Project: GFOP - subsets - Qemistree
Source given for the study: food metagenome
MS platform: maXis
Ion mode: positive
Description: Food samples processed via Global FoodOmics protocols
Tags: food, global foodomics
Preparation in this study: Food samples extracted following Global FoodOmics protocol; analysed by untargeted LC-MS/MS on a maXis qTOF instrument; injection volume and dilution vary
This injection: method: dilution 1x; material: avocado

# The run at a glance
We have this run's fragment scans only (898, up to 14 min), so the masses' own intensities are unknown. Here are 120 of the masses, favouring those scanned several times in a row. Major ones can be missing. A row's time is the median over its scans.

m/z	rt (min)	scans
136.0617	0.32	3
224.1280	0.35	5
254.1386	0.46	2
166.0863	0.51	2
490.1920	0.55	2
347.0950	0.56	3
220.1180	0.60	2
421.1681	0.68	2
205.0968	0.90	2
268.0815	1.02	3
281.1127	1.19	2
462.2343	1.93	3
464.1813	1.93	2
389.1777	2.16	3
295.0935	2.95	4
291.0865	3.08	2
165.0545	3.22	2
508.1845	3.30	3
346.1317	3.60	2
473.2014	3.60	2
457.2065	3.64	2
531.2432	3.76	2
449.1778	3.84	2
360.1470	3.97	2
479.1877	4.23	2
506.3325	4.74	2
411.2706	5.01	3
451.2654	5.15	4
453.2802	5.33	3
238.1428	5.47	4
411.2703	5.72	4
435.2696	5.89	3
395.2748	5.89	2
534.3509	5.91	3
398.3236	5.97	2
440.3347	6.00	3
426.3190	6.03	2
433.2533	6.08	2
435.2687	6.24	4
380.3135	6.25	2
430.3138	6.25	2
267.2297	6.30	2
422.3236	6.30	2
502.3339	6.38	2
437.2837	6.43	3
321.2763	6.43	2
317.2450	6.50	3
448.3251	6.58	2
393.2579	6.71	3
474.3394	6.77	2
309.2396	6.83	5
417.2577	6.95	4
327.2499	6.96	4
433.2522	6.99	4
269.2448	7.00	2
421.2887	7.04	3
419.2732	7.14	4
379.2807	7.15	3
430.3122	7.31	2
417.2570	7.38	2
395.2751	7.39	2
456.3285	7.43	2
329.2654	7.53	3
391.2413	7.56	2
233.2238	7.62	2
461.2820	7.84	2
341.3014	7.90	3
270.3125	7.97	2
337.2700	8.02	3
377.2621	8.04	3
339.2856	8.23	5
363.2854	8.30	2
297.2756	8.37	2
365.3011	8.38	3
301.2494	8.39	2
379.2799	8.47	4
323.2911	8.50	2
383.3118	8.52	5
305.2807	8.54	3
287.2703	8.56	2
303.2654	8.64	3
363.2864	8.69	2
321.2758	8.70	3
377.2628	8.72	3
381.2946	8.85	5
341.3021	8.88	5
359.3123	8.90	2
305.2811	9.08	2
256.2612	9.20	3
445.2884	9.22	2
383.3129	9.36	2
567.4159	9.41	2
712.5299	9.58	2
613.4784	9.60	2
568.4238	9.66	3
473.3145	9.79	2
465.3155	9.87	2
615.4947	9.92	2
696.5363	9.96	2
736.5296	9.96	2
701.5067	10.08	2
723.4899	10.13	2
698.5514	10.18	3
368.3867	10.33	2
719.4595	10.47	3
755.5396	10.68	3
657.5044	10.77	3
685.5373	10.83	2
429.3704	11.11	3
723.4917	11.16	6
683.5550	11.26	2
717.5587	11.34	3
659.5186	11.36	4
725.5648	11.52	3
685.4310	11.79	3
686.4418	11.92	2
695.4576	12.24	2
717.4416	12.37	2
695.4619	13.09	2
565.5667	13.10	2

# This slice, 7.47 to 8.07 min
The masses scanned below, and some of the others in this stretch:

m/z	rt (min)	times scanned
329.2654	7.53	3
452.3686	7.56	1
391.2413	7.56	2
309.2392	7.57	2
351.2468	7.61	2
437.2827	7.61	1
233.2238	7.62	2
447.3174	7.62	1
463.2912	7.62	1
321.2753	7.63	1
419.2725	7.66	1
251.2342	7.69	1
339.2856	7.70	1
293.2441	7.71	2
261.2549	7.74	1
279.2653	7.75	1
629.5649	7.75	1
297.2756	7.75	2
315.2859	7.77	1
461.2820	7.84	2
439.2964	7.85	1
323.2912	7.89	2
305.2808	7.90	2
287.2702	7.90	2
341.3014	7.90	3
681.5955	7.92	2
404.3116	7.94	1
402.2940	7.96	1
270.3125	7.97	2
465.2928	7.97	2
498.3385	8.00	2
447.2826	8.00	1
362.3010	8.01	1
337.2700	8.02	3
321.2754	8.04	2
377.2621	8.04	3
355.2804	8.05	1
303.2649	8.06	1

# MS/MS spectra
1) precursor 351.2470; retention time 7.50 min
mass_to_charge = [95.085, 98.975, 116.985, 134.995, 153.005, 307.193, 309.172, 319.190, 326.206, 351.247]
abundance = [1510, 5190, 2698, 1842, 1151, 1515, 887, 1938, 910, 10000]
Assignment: Tentative composition C19H36NaO4+. This scan alone may not settle the call. Some main peaks are unassigned, so the spectrum may be mixed.

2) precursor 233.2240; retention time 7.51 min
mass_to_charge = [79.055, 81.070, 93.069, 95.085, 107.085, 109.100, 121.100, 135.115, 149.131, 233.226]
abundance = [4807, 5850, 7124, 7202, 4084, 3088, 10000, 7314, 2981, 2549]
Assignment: Tentative composition C17H29+. (p = 0.83).
Peaks:
  79.055 C6H7+ (C11H22 lost)
  81.070 C6H9+ (C11H20 lost)
  93.069 C7H9+ (C10H20 lost)
  95.085 C7H11+ (C10H18 lost)
  107.085 C8H11+ (C9H18 lost)
  109.100 C8H13+ (C9H16 lost)
  121.100 C9H13+ (C8H16 lost)
  149.131 C11H17+ (C6H12 lost)
  233.226 C17H29+ (precursor)

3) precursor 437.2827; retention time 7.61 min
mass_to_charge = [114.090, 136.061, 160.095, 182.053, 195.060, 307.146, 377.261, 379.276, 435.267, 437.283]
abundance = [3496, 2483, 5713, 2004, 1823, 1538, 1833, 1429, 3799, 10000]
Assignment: Precursor loses C2H4O2 to 377.261.

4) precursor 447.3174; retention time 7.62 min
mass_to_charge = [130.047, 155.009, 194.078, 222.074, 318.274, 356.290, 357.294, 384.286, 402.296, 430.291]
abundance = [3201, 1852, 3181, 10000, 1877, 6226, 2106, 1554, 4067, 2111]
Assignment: Precursor loses NH3 to 430.291, CH3NO to 402.296, C5H7NO3 to 318.274.

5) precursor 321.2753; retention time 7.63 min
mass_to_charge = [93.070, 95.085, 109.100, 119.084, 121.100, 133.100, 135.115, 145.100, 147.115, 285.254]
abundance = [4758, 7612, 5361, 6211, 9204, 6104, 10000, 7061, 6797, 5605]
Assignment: Likely formula C21H36O2 ([M+H]+, ion C21H37O2+). (p = 0.73).
Possible structures for C21H36O2 [M+H]+ (probability):
  pregnanediol, CC(O)C1CCC2C3CCC4CC(O)CCC4(C)C3CCC12C: 0.28
  bolasterone m, CC1CC2CC(O)CCC2(C)C2CCC3(C)C(CCC3(C)O)C12: 0.05
  something else: 0.67
Peaks:
  93.070 C7H9+
  95.085 C7H11+
  109.100 C8H13+
  119.084 C9H11+
  121.100 C9H13+
  133.100 C10H13+ (C11H24O2 lost)
  135.115 C10H15+ (C11H22O2 lost)
  145.100 C11H13+
  147.115 C11H15+ (C10H22O2 lost)
  285.254 C21H33+ (2 H2O lost)

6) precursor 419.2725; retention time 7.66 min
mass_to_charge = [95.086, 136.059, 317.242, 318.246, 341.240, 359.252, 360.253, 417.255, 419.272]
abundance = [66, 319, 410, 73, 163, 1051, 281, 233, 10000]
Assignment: Tentative composition C23H40NaO5+. This scan alone may not settle the call. (p = 0.76).
Peaks:
  95.086 C7H11+
  317.242 C19H34NaO2+ (C4H6O3 lost)
  359.252 C21H36NaO3+ (C2H4O2 lost)
  419.272 C23H40NaO5+ (precursor)

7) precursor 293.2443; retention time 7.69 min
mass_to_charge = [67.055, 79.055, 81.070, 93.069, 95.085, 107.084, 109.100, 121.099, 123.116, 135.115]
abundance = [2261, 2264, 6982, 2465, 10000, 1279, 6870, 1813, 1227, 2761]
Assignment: Tentatively the lipid FA 18:3 methyl ester (C19H32O2, [M+H]+). (p = 0.56).
Peaks:
  67.055 C5H7+
  79.055 C6H7+
  81.070 C6H9+
  93.069 C7H9+
  95.085 C7H11+ (C12H22O2 lost)
  107.084 C8H11+ (C11H22O2 lost)
  109.100 C8H13+ (C11H20O2 lost)
  123.116 C9H15+ (C10H18O2 lost)
  135.115 C10H15+ (C9H18O2 lost)

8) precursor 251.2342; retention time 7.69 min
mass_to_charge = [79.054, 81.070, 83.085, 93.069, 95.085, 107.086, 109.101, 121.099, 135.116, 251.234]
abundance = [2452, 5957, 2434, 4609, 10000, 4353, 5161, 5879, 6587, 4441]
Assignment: The ion is C17H31O+. (p = 1.00).
Peaks:
  79.054 C6H7+ (C11H24O lost)
  81.070 C6H9+ (C11H22O lost)
  83.085 C6H11+ (C11H20O lost)
  93.069 C7H9+ (C10H22O lost)
  95.085 C7H11+ (C10H20O lost)
  107.086 C8H11+ (C9H20O lost)
  109.101 C8H13+ (C9H18O lost)
  121.099 C9H13+ (C8H18O lost)
  135.116 C10H15+ (C7H16O lost)
  251.234 C17H31O+ (precursor)

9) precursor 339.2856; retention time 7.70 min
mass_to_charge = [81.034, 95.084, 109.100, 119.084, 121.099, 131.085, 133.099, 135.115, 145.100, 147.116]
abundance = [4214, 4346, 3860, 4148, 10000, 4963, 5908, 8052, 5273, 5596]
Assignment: Tentative composition C21H39O3+. (p = 0.76).
Peaks:
  81.034 C5H5O+
  95.084 C7H11+
  109.100 C8H13+
  119.084 C9H11+
  131.085 C10H11+
  145.100 C11H13+
  147.116 C11H15+

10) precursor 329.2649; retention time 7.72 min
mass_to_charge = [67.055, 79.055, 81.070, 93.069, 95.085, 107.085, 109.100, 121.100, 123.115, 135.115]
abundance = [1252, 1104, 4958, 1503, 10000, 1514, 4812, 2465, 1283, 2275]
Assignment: Tentatively Avocadene 1-acetate, C=CCCCCCCCCCCCC(O)CC(O)COC(C)=O or a related isomer (C19H36O4, [M+H]+). (p = 0.67).
Peaks:
  67.055 C5H7+
  79.055 C6H7+
  81.070 C6H9+
  93.069 C7H9+
  95.085 C7H11+
  107.085 C8H11+
  109.100 C8H13+
  121.100 C9H13+
  123.115 C9H15+
  135.115 C10H15+

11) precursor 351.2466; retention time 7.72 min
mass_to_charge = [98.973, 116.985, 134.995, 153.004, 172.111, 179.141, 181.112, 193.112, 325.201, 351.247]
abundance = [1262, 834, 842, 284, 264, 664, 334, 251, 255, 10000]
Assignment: Appears at about the same time as scan 10, and together they fit one molecule, C19H36O4, as [M+H]+ there and [M+Na]+ here. So this ion is probably C19H36NaO4+.

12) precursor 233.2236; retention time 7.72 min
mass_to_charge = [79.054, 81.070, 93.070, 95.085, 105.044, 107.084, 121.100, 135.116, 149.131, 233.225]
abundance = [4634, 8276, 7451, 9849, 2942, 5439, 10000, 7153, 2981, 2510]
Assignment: The ion is C17H29+. (p = 1.00).
Possible structures for C17H30O [M+H-H2O]+ (probability):
  heptadeca-7,9,12-trien-6-ol, CCCCC=CCC=CC=CC(O)CCCCC: 0.11
  C=CCCCCCC(O)C=CC=CCCCCC (in silico): 0.04
  something else: 0.85
Peaks:
  79.054 C6H7+ (C11H22 lost)
  81.070 C6H9+ (C11H20 lost)
  93.070 C7H9+ (C10H20 lost)
  95.085 C7H11+ (C10H18 lost)
  107.084 C8H11+ (C9H18 lost)
  121.100 C9H13+ (C8H16 lost)
  135.116 C10H15+ (C7H14 lost)
  149.131 C11H17+ (C6H12 lost)
  233.225 C17H29+ (precursor)

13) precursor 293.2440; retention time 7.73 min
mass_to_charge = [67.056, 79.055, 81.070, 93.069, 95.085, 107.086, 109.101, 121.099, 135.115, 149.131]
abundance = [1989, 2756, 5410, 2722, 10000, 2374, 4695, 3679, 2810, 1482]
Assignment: Tentatively the lipid FA 18:3 methyl ester (C19H32O2, [M+H]+). (p = 0.56).
Peaks:
  79.055 C6H7+
  81.070 C6H9+
  93.069 C7H9+
  95.085 C7H11+ (C12H22O2 lost)
  107.086 C8H11+ (C11H22O2 lost)
  109.101 C8H13+ (C11H20O2 lost)
  121.099 C9H13+ (C10H20O2 lost)
  135.115 C10H15+ (C9H18O2 lost)
  149.131 C11H17+ (C8H16O2 lost)

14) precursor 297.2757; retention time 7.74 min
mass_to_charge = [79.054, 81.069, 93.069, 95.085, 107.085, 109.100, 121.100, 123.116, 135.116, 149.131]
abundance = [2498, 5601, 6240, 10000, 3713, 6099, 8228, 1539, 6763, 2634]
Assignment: The ion is C19H37O2+. This scan alone may not settle the call. (p = 0.93).
Peaks:
  79.054 C6H7+
  81.069 C6H9+
  93.069 C7H9+
  95.085 C7H11+
  107.085 C8H11+
  109.100 C8H13+ (C11H24O2 lost)
  121.100 C9H13+
  123.116 C9H15+ (C10H22O2 lost)
  135.116 C10H15+
  149.131 C11H17+

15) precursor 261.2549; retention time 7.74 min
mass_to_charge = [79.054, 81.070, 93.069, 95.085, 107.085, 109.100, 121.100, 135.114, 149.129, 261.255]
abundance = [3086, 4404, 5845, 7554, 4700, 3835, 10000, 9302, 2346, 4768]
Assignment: The ion is C19H33+. (p = 1.00).
Peaks:
  79.054 C6H7+ (C13H26 lost)
  81.070 C6H9+ (C13H24 lost)
  93.069 C7H9+ (C12H24 lost)
  95.085 C7H11+ (C12H22 lost)
  107.085 C8H11+ (C11H22 lost)
  109.100 C8H13+ (C11H20 lost)
  121.100 C9H13+ (C10H20 lost)
  261.255 C19H33+ (precursor)

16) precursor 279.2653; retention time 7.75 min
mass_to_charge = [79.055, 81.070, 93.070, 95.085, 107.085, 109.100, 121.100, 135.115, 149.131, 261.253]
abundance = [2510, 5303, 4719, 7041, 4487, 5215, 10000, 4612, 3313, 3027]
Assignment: The ion is C19H35O+. (p = 1.00).
Peaks:
  79.055 C6H7+
  81.070 C6H9+ (C13H26O lost)
  93.070 C7H9+ (C12H26O lost)
  95.085 C7H11+ (C12H24O lost)
  107.085 C8H11+ (C11H24O lost)
  109.100 C8H13+ (C11H22O lost)
  121.100 C9H13+ (C10H22O lost)
  149.131 C11H17+ (C8H18O lost)

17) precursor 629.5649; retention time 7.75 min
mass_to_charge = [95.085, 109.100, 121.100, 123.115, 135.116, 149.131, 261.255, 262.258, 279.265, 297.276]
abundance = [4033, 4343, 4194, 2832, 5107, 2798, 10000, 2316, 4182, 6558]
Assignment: Tentative formulas, best first: C38H77O6+ 0.16.

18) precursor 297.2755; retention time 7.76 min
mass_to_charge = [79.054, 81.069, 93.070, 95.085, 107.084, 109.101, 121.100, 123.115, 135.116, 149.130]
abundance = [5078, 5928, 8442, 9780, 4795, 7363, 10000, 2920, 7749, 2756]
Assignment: The ion is C19H37O2+. This scan alone may not settle the call. (p = 0.94).
Peaks:
  79.054 C6H7+
  81.069 C6H9+
  93.070 C7H9+
  95.085 C7H11+
  107.084 C8H11+
  109.101 C8H13+ (C11H24O2 lost)
  121.100 C9H13+
  123.115 C9H15+ (C10H22O2 lost)
  135.116 C10H15+

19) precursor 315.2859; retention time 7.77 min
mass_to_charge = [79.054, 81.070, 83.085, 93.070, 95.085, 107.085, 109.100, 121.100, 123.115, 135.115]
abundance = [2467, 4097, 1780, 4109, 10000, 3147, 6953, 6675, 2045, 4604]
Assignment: Likely formula C19H38O3 ([M+H]+, ion C19H39O3+). (p = 0.94).
Peaks:
  79.054 C6H7+
  81.070 C6H9+
  83.085 C6H11+
  93.070 C7H9+
  95.085 C7H11+
  107.085 C8H11+
  109.100 C8H13+
  121.100 C9H13+

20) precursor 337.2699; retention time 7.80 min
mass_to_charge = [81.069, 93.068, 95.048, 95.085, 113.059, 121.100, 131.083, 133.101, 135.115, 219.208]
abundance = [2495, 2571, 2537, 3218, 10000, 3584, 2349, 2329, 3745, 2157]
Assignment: Likely formula C19H38O3 ([M+Na]+, ion C19H38NaO3+). This ion alone may not settle the call. (p = 0.85).
Peaks:
  81.069 C6H9+
  95.085 C7H11+

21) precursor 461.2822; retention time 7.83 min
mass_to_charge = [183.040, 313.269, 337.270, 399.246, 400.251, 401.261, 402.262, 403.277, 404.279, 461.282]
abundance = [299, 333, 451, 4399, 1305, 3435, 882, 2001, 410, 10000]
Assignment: Likely formula C25H42O6 ([M+Na]+, ion C25H42NaO6+). This scan alone may not settle the call. (p = 0.82).
Peaks:
  399.246 C23H36NaO4+ (C2H6O2 lost)
  403.277 C23H40NaO4+ (C2H2O2 lost)
  461.282 C25H42NaO6+ (precursor)

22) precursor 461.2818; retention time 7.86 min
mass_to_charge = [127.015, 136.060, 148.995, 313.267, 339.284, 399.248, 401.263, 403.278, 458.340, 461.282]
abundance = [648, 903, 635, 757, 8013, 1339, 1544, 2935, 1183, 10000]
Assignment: Tentative composition C25H42NaO6+. This scan alone may not settle the call.

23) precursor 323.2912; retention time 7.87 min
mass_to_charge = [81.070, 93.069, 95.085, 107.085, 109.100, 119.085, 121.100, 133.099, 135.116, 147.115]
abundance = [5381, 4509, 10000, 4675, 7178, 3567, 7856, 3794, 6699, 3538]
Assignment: The ion is C21H39O2+. (p = 1.00).
Peaks:
  81.070 C6H9+
  93.069 C7H9+
  95.085 C7H11+
  107.085 C8H11+
  109.100 C8H13+
  119.085 C9H11+
  121.100 C9H13+
  135.116 C10H15+ (C11H24O2 lost)

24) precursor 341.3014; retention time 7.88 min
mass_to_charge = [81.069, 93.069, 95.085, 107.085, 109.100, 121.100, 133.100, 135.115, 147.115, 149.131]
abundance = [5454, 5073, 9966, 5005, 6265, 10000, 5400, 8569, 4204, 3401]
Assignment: The ion is C21H41O3+. This ion alone may not settle the call. (p = 0.95).
Peaks:
  81.069 C6H9+
  93.069 C7H9+
  95.085 C7H11+
  107.085 C8H11+
  109.100 C8H13+
  121.100 C9H13+
  133.100 C10H13+
  135.115 C10H15+
  147.115 C11H15+
  149.131 C11H17+

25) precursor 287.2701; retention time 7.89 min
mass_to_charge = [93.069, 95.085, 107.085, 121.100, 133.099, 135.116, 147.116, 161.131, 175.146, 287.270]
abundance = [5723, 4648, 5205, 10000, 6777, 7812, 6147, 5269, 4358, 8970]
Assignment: Tentative composition C21H35+. This ion alone may not settle the call. (p = 0.75).
Peaks:
  93.069 C7H9+ (C14H26 lost)
  95.085 C7H11+ (C14H24 lost)
  107.085 C8H11+ (C13H24 lost)
  121.100 C9H13+ (C12H22 lost)
  133.099 C10H13+ (C11H22 lost)
  135.116 C10H15+ (C11H20 lost)
  147.116 C11H15+ (C10H20 lost)
  161.131 C12H17+ (C9H18 lost)
  175.146 C13H19+ (C8H16 lost)
  287.270 C21H35+ (precursor)

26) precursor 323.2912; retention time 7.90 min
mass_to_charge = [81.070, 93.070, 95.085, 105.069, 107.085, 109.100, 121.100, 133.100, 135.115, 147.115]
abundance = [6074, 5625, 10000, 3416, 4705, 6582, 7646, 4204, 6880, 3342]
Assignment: The ion is C21H39O2+. (p = 1.00).
Peaks:
  81.070 C6H9+
  93.070 C7H9+
  95.085 C7H11+
  105.069 C8H9+
  107.085 C8H11+
  109.100 C8H13+
  121.100 C9H13+
  133.100 C10H13+
  135.115 C10H15+ (C11H24O2 lost)
  147.115 C11H15+

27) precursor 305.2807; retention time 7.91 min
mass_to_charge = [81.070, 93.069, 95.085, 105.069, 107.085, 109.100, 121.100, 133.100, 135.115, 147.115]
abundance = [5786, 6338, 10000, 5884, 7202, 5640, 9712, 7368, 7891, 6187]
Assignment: The ion is C21H37O+. (p = 1.00).
Peaks:
  81.070 C6H9+
  93.069 C7H9+
  95.085 C7H11+
  105.069 C8H9+
  107.085 C8H11+ (C13H26O lost)
  109.100 C8H13+ (C13H24O lost)
  121.100 C9H13+ (C12H24O lost)
  133.100 C10H13+ (C11H24O lost)
  135.115 C10H15+ (C11H22O lost)

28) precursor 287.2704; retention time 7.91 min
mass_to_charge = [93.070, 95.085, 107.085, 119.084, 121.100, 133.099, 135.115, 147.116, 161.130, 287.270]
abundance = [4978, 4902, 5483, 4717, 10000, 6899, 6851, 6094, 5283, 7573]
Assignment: Tentative composition C21H35+. This ion alone may not settle the call. (p = 0.69).
Peaks:
  93.070 C7H9+ (C14H26 lost)
  95.085 C7H11+ (C14H24 lost)
  107.085 C8H11+ (C13H24 lost)
  119.084 C9H11+ (C12H24 lost)
  121.100 C9H13+ (C12H22 lost)
  133.099 C10H13+ (C11H22 lost)
  135.115 C10H15+ (C11H20 lost)
  147.116 C11H15+ (C10H20 lost)
  287.270 C21H35+ (precursor)

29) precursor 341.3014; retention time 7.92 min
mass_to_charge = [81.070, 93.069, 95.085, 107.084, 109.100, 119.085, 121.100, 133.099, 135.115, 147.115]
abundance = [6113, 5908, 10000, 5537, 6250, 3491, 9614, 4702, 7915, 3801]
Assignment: The ion is C21H41O3+. This ion alone may not settle the call. (p = 0.93).
Peaks:
  81.070 C6H9+
  93.069 C7H9+
  95.085 C7H11+
  107.084 C8H11+
  109.100 C8H13+
  119.085 C9H11+
  121.100 C9H13+
  133.099 C10H13+
  135.115 C10H15+

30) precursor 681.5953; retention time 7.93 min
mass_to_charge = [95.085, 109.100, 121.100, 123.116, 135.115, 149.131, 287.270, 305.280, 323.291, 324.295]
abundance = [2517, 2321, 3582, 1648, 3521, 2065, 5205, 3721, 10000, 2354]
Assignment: The ion is C42H81O6+. (p = 0.96).
Peaks:
  95.085 C7H11+
  109.100 C8H13+
  121.100 C9H13+
  123.116 C9H15+
  135.115 C10H15+
  149.131 C11H17+
  287.270 C21H35+
  305.280 C21H37O+
  323.291 C21H39O2+

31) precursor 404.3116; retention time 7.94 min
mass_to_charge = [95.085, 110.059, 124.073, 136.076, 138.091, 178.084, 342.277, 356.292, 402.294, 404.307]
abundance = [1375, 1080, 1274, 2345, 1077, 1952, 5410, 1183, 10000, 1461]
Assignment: The ion is C25H42NO3+. This scan alone may not settle the call.

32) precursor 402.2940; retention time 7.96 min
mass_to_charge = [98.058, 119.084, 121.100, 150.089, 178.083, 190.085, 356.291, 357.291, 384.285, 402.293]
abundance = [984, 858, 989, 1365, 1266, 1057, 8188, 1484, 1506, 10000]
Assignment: Precursor loses H2O to 384.285, CH2O2 to 356.291. Tentative formulas, best first: C20H40N3O5+ 0.30.

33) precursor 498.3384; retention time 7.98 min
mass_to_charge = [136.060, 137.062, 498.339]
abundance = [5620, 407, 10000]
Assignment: Tentative composition C28H44N5O3+. (p = 0.60).
Peaks:
  136.060 C5H6N5+
  498.339 C28H44N5O3+ (precursor)

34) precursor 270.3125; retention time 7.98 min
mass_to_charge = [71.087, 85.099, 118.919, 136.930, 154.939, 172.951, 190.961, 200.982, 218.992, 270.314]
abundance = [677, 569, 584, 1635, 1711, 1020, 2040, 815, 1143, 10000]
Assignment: The ion is C18H40N+.

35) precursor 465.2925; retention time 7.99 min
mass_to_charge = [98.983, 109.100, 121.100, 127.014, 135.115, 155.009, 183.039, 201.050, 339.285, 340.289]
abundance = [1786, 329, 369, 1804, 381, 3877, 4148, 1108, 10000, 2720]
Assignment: Likely formula C23H45O7P ([M+H]+, ion C23H46O7P+). (p = 0.98). Likely class: Glycerophospholipids.
Possible structures for C23H45O7P [M+H]+ (probability):
  CCCCCCCCC=CCCCCCCCC(=O)OCC(O)COP(=O)(O)OCC: 0.48
  CCCCCCCCC=CCCCCCCCC(=O)OCC(O)COP(=O)(OC)OC: 0.19
  something else: 0.33
Peaks:
  98.983 H4O4P+
  127.014 C2H8O4P+
  155.009 C3H8O5P+
  201.050 C5H14O6P+
  339.285 C21H39O3+ (C2H7O4P lost)

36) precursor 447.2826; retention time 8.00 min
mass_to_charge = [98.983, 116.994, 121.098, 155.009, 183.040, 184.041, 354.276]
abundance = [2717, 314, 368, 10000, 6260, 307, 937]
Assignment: Appears at about the same time as scan 35, and the two masses fit one molecule, C23H45O7P, as [M+H]+ there and [M+H-H2O]+ here. Without that clue: Tentative formulas, best first: C21H45NaO6P+ 0.14.

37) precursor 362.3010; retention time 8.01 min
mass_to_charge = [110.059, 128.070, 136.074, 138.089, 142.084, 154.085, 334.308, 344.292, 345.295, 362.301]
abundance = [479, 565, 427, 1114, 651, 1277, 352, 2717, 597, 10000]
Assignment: The ion is C23H40NO2+. (p = 0.98).
Peaks:
  110.059 C6H8NO+
  128.070 C6H10NO2+
  136.074 C8H10NO+
  138.089 C8H12NO+
  142.084 C7H12NO2+
  154.085 C8H12NO2+
  334.308 C22H40NO+ (CO lost)
  344.292 C23H38NO+ (H2O lost)
  362.301 C23H40NO2+ (precursor)

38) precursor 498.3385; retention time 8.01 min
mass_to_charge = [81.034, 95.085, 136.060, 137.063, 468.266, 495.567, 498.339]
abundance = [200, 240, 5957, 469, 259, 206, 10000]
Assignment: Tentative composition C28H44N5O3+. (p = 0.60).
Peaks:
  95.085 C7H11+
  136.060 C5H6N5+
  498.339 C28H44N5O3+ (precursor)

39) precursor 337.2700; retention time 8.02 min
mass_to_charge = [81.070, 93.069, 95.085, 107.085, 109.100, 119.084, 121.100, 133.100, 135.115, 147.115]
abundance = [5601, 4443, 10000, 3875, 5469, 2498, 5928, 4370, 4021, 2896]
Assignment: Likely formula C21H38O4 ([M+H-H2O]+, ion C21H37O3+). (p = 0.85).
Peaks:
  81.070 C6H9+
  93.069 C7H9+
  95.085 C7H11+
  107.085 C8H11+
  109.100 C8H13+
  119.084 C9H11+
  121.100 C9H13+
  133.100 C10H13+

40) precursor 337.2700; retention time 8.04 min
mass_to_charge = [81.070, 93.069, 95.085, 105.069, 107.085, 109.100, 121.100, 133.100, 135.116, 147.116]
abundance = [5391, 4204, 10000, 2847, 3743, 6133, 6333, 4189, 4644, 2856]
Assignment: Likely formula C21H38O4 ([M+H-H2O]+, ion C21H37O3+). (p = 0.86).
Peaks:
  81.070 C6H9+
  93.069 C7H9+
  95.085 C7H11+
  105.069 C8H9+
  107.085 C8H11+
  109.100 C8H13+
  121.100 C9H13+
  133.100 C10H13+
  135.116 C10H15+
  147.116 C11H15+ (C10H22O3 lost)

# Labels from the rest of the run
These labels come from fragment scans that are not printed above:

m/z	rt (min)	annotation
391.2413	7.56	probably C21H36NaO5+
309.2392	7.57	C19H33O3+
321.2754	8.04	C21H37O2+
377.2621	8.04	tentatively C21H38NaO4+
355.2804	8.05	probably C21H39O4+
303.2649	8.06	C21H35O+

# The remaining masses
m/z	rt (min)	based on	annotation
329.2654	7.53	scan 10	tentatively Avocadene 1-acetate or an isomer, C19H36O4 [M+H]+
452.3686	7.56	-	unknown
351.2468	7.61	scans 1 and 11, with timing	probably [M+Na]+ of the molecule that gives 329.2654 (tentatively Avocadene 1-acetate or an isomer)
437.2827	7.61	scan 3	unknown
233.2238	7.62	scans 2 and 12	tentatively C17H29+
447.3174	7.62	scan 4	unknown
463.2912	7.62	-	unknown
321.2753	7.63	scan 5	probably C21H36O2 [M+H]+
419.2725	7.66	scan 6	tentatively C23H40NaO5+
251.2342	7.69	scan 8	C17H31O+
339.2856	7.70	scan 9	tentatively C21H39O3+
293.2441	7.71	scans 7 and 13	tentatively FA 18:3 methyl ester, C19H32O2 [M+H]+
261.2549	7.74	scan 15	C19H33+
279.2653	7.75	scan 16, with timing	probably [M+H-2H2O]+ of the molecule that gives 315.2859 (C19H38O3)
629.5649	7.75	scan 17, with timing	probably [2M+H]+ of the molecule that gives 315.2859 (C19H38O3)
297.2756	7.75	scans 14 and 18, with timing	probably [M+H-H2O]+ of the molecule that gives 315.2859 (C19H38O3)
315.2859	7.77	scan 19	probably C19H38O3 [M+H]+
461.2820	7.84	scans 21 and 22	probably C25H42O6 [M+Na]+
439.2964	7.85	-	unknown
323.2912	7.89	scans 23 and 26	C21H39O2+
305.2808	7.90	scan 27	C21H37O+
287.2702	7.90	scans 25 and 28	tentatively C21H35+
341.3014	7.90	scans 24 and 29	probably C21H41O3+
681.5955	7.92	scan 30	C42H81O6+
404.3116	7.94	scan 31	probably C25H42NO3+
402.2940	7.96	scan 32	unknown
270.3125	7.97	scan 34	probably C18H40N+
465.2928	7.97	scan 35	probably C23H45O7P [M+H]+
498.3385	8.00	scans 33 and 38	tentatively C28H44N5O3+
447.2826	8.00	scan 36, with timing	probably [M+H-H2O]+ of the molecule that gives 465.2928 (C23H45O7P)
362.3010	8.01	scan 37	C23H40NO2+
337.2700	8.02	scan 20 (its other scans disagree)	probably C19H38O3 [M+Na]+

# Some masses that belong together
- At 7.53 min, 2 masses probably come from one molecule, tentatively Avocadene 1-acetate or an isomer (C19H36O4): 329.2654 [M+H]+ and 351.2468 [M+Na]+.
- At 7.77 min, 4 masses probably come from one molecule, C19H38O3: 315.2859 [M+H]+, 297.2756 [M+H-H2O]+, 279.2653 [M+H-2H2O]+ and 629.5649 [2M+H]+.
- At 7.97 min, 2 masses probably come from one molecule, C23H45O7P: 465.2928 [M+H]+ and 447.2826 [M+H-H2O]+.